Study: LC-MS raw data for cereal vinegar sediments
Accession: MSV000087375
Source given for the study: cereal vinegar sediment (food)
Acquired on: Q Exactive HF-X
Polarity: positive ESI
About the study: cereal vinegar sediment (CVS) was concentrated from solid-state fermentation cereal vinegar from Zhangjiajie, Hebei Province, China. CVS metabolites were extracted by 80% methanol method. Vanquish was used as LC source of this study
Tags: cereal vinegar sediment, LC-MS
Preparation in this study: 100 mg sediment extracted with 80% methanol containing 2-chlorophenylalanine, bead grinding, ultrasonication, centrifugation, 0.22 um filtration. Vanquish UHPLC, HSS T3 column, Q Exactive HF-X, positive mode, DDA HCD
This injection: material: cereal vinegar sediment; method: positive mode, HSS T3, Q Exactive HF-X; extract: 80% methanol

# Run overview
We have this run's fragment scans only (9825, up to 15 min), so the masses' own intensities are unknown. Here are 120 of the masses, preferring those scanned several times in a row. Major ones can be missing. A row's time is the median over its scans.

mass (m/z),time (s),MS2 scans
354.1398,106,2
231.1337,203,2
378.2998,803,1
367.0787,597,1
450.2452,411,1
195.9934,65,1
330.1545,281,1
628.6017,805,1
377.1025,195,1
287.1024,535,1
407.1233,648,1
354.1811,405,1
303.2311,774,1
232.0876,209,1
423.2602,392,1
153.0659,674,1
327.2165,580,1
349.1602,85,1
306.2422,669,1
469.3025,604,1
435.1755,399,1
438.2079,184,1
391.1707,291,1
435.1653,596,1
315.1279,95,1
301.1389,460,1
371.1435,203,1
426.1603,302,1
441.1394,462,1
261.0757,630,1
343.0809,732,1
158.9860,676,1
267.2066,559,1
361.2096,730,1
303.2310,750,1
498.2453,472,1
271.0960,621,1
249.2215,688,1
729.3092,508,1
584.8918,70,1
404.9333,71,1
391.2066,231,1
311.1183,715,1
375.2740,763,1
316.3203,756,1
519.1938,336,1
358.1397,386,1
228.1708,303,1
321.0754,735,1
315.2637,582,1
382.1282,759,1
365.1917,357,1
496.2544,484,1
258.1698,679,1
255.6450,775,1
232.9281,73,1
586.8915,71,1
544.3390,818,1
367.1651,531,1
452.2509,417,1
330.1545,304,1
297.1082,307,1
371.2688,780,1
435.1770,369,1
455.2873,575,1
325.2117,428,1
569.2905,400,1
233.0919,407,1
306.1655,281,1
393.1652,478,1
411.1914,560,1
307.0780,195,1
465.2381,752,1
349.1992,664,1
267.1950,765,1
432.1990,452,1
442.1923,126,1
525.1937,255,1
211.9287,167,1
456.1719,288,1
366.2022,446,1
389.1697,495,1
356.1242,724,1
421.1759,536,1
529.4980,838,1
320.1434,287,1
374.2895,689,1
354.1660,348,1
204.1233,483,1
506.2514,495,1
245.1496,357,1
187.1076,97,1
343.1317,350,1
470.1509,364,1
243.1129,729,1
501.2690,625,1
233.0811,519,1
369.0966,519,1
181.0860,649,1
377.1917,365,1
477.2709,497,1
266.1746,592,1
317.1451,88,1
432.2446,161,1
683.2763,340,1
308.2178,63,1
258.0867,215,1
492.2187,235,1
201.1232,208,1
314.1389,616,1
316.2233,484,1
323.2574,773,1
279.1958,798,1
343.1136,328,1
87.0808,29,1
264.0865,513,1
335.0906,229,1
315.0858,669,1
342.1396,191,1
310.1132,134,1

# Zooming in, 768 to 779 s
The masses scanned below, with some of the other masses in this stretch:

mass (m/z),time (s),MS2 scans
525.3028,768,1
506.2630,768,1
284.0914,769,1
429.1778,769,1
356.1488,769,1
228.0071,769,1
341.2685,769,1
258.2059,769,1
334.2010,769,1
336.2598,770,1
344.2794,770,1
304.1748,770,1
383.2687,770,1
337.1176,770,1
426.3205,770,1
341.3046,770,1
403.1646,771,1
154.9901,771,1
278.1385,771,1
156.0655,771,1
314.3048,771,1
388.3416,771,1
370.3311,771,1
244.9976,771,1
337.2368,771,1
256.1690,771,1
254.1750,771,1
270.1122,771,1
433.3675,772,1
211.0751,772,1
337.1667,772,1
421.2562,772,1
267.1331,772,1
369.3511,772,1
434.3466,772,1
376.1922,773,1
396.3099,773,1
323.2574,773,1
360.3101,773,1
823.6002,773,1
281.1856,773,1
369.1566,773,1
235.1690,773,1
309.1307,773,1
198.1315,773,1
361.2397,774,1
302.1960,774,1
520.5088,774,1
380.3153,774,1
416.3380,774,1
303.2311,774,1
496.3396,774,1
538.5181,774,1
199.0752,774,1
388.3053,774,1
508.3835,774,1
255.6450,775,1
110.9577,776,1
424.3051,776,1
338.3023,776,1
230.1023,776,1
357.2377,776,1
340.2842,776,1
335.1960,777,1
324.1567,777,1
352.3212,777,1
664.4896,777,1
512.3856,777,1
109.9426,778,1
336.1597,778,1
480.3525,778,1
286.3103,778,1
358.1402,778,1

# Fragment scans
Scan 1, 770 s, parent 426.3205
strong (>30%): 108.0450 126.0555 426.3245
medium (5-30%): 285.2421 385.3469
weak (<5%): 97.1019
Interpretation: Composition C24H44NO5+; not identified further. (p = 0.97).
Peak assignments: 426.3245 = C24H44NO5+ (precursor); 126.0555 = C6H8NO2+; 108.0450 = C6H6NO+

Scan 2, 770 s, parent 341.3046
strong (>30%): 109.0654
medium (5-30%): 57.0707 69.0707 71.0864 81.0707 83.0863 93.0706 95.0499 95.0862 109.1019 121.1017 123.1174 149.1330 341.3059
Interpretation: Likely formula C21H40O3 ([M+H]+, ion C21H41O3+). (p = 0.93).
Peak assignments: 341.3059 = C21H41O3+ (precursor); 149.1330 = C11H17+; 123.1174 = C9H15+; 121.1017 = C9H13+; 109.1019 = C8H13+; 109.0654 = C7H9O+; 95.0862 = C7H11+; 95.0499 = C6H7O+; 93.0706 = C7H9+; 83.0863 = C6H11+; 81.0707 = C6H9+; 71.0864 = C5H11+; 69.0707 = C5H9+; 57.0707 = C4H9+

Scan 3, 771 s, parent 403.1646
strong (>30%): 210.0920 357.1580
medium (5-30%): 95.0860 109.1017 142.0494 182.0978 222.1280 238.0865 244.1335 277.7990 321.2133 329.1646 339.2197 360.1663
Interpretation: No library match. No confident formula. Fragments with one fitting formula: 109.1017 C8H13+, 95.0860 C7H11+.

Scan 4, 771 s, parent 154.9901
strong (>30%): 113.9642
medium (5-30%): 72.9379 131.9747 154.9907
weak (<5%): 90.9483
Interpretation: Reads as inorganic or metal-containing ion. (p = 0.80)

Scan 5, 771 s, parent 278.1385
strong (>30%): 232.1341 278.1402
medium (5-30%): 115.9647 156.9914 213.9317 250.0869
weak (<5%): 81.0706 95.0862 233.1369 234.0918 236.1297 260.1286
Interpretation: Likely formula C15H19NO4 ([M+H]+, ion C15H20NO4+). (p = 0.90).
Peak assignments: 278.1402 = C15H20NO4+ (precursor); 260.1286 = C15H18NO3+; 232.1341 = C14H18NO2+; 95.0862 = C7H11+; 81.0706 = C6H9+

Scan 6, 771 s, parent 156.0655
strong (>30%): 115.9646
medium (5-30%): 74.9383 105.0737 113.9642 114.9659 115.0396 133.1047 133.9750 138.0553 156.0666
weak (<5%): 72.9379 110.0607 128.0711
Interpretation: Tentative composition C7H10NO3+. Possibly formed in the source. Some main peaks are unassigned, so the spectrum may be mixed.

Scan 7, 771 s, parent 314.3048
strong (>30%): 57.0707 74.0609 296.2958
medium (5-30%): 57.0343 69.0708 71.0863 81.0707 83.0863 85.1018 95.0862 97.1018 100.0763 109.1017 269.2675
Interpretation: Composition C19H40NO2+; not identified further. (p = 1.00).
Peak assignments: 296.2958 = C19H38NO+; 109.1017 = C8H13+; 100.0763 = C5H10NO+; 97.1018 = C7H13+; 95.0862 = C7H11+; 85.1018 = C6H13+; 83.0863 = C6H11+; 81.0707 = C6H9+; 74.0609 = C3H8NO+; 71.0863 = C5H11+; 69.0708 = C5H9+; 57.0707 = C4H9+; 57.0343 = C3H5O+

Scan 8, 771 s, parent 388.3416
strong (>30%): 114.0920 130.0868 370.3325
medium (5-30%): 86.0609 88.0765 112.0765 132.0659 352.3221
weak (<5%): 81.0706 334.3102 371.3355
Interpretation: Likely formula C22H45NO4 ([M+H]+, ion C22H46NO4+). (p = 0.98).
Peak assignments: 370.3325 = C22H44NO3+; 352.3221 = C22H42NO2+; 132.0659 = C5H10NO3+; 130.0868 = C6H12NO2+; 114.0920 = C6H12NO+; 112.0765 = C6H10NO+; 88.0765 = C4H10NO+; 86.0609 = C4H8NO+

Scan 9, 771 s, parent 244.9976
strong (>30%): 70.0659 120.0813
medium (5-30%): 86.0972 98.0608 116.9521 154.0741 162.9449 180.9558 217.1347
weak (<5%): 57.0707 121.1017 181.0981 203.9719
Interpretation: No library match. No confident formula.

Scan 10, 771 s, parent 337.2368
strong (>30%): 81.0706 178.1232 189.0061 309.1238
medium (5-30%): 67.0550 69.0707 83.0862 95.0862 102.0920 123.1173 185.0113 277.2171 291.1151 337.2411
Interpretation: Composition C20H33O4+; not identified further. Some main peaks are unassigned, so the spectrum may be mixed.

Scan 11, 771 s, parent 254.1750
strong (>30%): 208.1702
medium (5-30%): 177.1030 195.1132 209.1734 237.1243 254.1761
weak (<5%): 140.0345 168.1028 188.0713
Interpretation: Composition C14H24NO3+; not identified further. (p = 1.00).
Peak assignments: 254.1761 = C14H24NO3+ (precursor); 208.1702 = C13H22NO+; 140.0345 = C6H6NO3+

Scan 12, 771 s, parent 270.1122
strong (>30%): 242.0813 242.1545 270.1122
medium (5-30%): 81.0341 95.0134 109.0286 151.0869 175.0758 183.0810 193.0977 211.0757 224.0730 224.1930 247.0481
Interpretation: Tentative composition C16H16NO3+.

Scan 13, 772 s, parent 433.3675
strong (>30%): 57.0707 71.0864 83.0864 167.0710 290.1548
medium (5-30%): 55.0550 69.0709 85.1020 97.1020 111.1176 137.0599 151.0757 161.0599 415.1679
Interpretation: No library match. No confident formula. Fragments with one fitting formula: 111.1176 C8H15+, 97.1020 C7H13+, 85.1020 C6H13+, 83.0864 C6H11+, 71.0864 C5H11+, 57.0707 C4H9+, 55.0550 C4H7+.

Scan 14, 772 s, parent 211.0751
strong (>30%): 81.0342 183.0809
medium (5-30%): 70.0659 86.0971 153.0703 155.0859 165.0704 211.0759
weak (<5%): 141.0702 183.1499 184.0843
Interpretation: Composition C14H11O2+; not identified further. (p = 1.00).
Peak assignments: 211.0759 = C14H11O2+ (precursor); 183.0809 = C13H11O+; 165.0704 = C13H9+; 155.0859 = C12H11+; 153.0703 = C12H9+; 81.0342 = C5H5O+

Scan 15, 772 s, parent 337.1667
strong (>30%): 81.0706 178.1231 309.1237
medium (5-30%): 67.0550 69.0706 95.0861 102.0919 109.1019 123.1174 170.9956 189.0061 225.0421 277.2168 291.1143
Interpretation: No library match. No confident formula. Fragments with one fitting formula: 123.1174 C9H15+, 109.1019 C8H13+, 102.0919 C5H12NO+, 95.0861 C7H11+, 81.0706 C6H9+, 69.0706 C5H9+, 67.0550 C5H7+.

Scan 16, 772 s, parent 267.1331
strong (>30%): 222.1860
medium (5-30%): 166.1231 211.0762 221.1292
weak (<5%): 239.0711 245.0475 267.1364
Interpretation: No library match. No confident formula. Mass differences fit CH2O2 to 221.1292. Fragments with one fitting formula: 166.1231 C10H16NO+.

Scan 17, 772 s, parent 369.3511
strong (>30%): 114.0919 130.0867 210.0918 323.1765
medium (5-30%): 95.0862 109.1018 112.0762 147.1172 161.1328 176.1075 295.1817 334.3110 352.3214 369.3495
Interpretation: Tentative composition C27H45+. Some main peaks are unassigned, so the spectrum may be mixed.

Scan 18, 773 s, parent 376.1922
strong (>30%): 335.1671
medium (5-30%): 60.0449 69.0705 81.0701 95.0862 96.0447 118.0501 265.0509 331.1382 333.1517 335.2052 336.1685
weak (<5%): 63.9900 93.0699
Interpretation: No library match. No confident formula. Fragments with one fitting formula: 118.0501 C4H8NO3+, 96.0447 C5H6NO+, 95.0862 C7H11+, 81.0701 C6H9+, 69.0705 C5H9+, 60.0449 C2H6NO+.

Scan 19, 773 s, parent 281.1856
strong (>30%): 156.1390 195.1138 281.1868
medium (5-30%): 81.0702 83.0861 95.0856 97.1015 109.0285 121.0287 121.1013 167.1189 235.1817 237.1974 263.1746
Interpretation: Composition C15H25N2O3+; not identified further. (p = 0.99).
Peak assignments: 281.1868 = C15H25N2O3+ (precursor); 237.1974 = C14H25N2O+; 235.1817 = C14H23N2O+; 195.1138 = C10H15N2O2+; 167.1189 = C9H15N2O+; 156.1390 = C9H18NO+; 121.1013 = C9H13+; 121.0287 = C7H5O2+; 109.0285 = C6H5O2+; 97.1015 = C7H13+; 95.0856 = C7H11+; 83.0861 = C6H11+; 81.0702 = C6H9+

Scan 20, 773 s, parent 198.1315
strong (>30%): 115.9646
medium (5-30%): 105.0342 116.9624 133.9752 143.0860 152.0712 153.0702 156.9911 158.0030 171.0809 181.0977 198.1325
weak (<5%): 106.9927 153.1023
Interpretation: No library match. No confident formula.

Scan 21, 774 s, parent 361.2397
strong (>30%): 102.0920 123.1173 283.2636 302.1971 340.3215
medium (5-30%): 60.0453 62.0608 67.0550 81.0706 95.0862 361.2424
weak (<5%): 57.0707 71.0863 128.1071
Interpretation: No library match. No confident formula. Fragments with one fitting formula: 123.1173 C9H15+, 102.0920 C5H12NO+, 95.0862 C7H11+, 81.0706 C6H9+, 67.0550 C5H7+, 62.0608 C2H8NO+.

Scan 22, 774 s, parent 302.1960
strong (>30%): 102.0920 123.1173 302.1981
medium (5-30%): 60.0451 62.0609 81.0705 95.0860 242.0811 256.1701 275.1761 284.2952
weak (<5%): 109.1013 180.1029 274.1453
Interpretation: Tentative composition C15H28NO5+. (p = 0.90).
Candidates for C15H27NO5 [M+H]+, with the chance of each: CC1(C)CC(OC(=O)CCC(=O)O)CC(C)(C)N1CCO: 0.09; CCON1C(C)(C)CC(OC(=O)CCC(=O)O)CC1(C)C: 0.04; other: 0.87
Peak assignments: 302.1981 = C15H28NO5+ (precursor); 123.1173 = C9H15+; 102.0920 = C5H12NO+; 95.0860 = C7H11+; 81.0705 = C6H9+; 62.0609 = C2H8NO+; 60.0451 = C2H6NO+

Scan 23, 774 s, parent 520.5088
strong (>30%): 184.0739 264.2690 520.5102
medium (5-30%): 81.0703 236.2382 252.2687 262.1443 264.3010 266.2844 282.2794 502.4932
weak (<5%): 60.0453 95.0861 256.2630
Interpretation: Formula only (level 4): ion C34H66NO2+; adduct uncertain.
Peak assignments: 520.5102 = C34H66NO2+ (precursor); 282.2794 = C18H36NO+; 266.2844 = C18H36N+; 264.2690 = C18H34N+; 252.2687 = C17H34N+; 236.2382 = C16H30N+; 95.0861 = C7H11+; 81.0703 = C6H9+; 60.0453 = C2H6NO+

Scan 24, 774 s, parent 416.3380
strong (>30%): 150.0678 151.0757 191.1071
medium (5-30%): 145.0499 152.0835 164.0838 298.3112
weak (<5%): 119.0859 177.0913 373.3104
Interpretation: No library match. Formula candidates: C23H46NO5+ 0.85. Top candidate: [M+H]+ of C23H45NO5. Assuming C23H46NO5+: peaks explained: 298.3112 C19H40NO+, 191.1071 C12H15O2+, 151.0757 C9H11O2+, 145.0499 C6H9O4+, 119.0859 C9H11+.

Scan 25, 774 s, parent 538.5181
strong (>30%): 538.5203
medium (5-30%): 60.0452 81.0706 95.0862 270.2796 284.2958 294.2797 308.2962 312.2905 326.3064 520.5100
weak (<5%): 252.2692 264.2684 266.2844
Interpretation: Composition C34H68NO3+; not identified further. (p = 1.00).
Peak assignments: 538.5203 = C34H68NO3+ (precursor); 520.5100 = C34H66NO2+; 326.3064 = C20H40NO2+; 312.2905 = C19H38NO2+; 308.2962 = C20H38NO+; 294.2797 = C19H36NO+; 284.2958 = C18H38NO+; 270.2796 = C17H36NO+; 266.2844 = C18H36N+; 252.2692 = C17H34N+; 95.0862 = C7H11+; 81.0706 = C6H9+; 60.0452 = C2H6NO+

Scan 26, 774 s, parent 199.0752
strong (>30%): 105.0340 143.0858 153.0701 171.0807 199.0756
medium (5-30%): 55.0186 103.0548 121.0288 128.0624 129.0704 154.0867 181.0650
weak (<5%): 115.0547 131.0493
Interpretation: Composition C13H11O2+; not identified further. (p = 1.00).
Peak assignments: 199.0756 = C13H11O2+ (precursor); 181.0650 = C13H9O+; 171.0807 = C12H11O+; 153.0701 = C12H9+; 143.0858 = C11H11+; 131.0493 = C9H7O+; 129.0704 = C10H9+; 128.0624 = C10H8+•; 121.0288 = C7H5O2+; 115.0547 = C9H7+; 105.0340 = C7H5O+; 103.0548 = C8H7+; 55.0186 = C3H3O+

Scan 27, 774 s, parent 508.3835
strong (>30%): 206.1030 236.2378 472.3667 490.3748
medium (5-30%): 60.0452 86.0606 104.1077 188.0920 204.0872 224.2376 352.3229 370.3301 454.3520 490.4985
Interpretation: Likely formula C26H53NO8 ([M+H]+, ion C26H54NO8+). (p = 0.95).
Peak assignments: 490.3748 = C26H52NO7+; 472.3667 = C26H50NO6+; 236.2378 = C16H30N+; 224.2376 = C15H30N+; 206.1030 = C8H16NO5+; 204.0872 = C8H14NO5+; 188.0920 = C8H14NO4+; 104.1077 = C5H14NO+; 86.0606 = C4H8NO+; 60.0452 = C2H6NO+

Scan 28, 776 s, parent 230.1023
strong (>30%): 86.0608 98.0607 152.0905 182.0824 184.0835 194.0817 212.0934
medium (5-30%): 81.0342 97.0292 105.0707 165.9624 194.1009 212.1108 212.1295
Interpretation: Composition C10H16NO5+; not identified further. (p = 0.99).
Peak assignments: 212.0934 = C10H14NO4+; 194.0817 = C10H12NO3+; 182.0824 = C9H12NO3+; 105.0707 = C8H9+; 98.0607 = C5H8NO+; 97.0292 = C5H5O2+; 86.0608 = C4H8NO+; 81.0342 = C5H5O+

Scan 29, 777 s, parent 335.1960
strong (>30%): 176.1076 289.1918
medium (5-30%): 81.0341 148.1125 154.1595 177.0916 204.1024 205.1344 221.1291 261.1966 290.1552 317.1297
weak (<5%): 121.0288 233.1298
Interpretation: Likely formula C18H26N2O4 ([M+H]+, ion C18H27N2O4+). (p = 0.83). Class: Carboxylic acids and derivatives.
Peak assignments: 289.1918 = C17H25N2O2+; 261.1966 = C16H25N2O+; 233.1298 = C13H17N2O2+; 221.1291 = C12H17N2O2+; 205.1344 = C12H17N2O+; 204.1024 = C12H14NO2+; 177.0916 = C11H13O2+; 176.1076 = C11H14NO+; 154.1595 = C10H20N+; 148.1125 = C10H14N+; 121.0288 = C7H5O2+; 81.0341 = C5H5O+

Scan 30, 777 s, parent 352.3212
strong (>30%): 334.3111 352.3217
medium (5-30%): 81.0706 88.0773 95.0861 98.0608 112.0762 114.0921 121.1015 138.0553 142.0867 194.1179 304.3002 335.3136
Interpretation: Composition C22H42NO2+; not identified further. (p = 0.99).
Peak assignments: 352.3217 = C22H42NO2+ (precursor); 334.3111 = C22H40NO+; 304.3002 = C21H38N+; 142.0867 = C7H12NO2+; 121.1015 = C9H13+; 114.0921 = C6H12NO+; 112.0762 = C6H10NO+; 98.0608 = C5H8NO+; 95.0861 = C7H11+; 81.0706 = C6H9+

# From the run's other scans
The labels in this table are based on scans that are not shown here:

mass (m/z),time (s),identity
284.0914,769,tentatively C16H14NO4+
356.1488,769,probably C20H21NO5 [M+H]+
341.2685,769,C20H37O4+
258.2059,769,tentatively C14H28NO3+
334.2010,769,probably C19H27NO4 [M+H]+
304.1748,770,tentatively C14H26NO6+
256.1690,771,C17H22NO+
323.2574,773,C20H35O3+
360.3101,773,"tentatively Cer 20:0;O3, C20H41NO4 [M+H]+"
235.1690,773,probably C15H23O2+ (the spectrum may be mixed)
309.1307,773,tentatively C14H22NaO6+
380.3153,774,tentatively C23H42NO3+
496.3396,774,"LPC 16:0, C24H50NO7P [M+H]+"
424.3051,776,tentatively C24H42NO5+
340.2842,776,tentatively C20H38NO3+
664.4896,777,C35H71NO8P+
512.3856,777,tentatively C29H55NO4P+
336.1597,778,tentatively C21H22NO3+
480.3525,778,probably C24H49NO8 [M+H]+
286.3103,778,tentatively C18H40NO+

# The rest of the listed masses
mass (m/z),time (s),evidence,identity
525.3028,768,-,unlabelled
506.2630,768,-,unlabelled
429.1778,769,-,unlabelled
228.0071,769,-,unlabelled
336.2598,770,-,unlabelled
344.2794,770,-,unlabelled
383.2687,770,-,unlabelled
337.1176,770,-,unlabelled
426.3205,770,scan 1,C24H44NO5+
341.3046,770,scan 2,probably C21H40O3 [M+H]+
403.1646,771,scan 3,unlabelled
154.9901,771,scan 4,probably an inorganic or metal-containing ion
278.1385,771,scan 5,probably C15H19NO4 [M+H]+
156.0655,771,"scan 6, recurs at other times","tentatively C7H10NO3+ (the spectrum may be mixed) (perhaps background, or a peak's tail)"
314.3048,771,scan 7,C19H40NO2+
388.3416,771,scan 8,probably C22H45NO4 [M+H]+
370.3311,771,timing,probably [M+H-H2O]+ of the molecule that gives 388.3416 (C22H45NO4)
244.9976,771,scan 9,unlabelled
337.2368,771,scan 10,probably C20H33O4+ (the spectrum may be mixed)
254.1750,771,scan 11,C14H24NO3+
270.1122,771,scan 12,tentatively C16H16NO3+
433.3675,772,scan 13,unlabelled
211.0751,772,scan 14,C14H11O2+
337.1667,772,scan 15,unlabelled
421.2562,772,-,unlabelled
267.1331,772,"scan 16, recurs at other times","unlabelled (perhaps background, or a peak's tail)"
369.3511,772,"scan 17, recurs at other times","tentatively C27H45+ (the spectrum may be mixed) (perhaps background, or a peak's tail)"
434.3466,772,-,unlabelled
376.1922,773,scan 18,unlabelled
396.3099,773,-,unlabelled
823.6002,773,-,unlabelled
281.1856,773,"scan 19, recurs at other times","C15H25N2O3+ (perhaps background, or a peak's tail)"
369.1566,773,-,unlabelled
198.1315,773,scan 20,unlabelled
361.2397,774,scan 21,unlabelled
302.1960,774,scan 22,tentatively C15H28NO5+
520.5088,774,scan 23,C34H66NO2+
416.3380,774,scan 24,unlabelled
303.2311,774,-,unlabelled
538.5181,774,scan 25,C34H68NO3+
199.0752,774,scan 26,C13H11O2+
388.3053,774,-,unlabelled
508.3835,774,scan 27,probably C26H53NO8 [M+H]+
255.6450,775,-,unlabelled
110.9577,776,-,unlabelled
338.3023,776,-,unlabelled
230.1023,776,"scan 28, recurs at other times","C10H16NO5+ (perhaps background, or a peak's tail)"
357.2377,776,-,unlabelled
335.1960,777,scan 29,probably C18H26N2O4 [M+H]+
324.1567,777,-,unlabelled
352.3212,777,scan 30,C22H42NO2+
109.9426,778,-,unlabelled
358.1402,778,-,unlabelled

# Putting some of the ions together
- At 771 s, 2 masses probably come from one molecule, C22H45NO4: 388.3416 [M+H]+ and 370.3311 [M+H-H2O]+.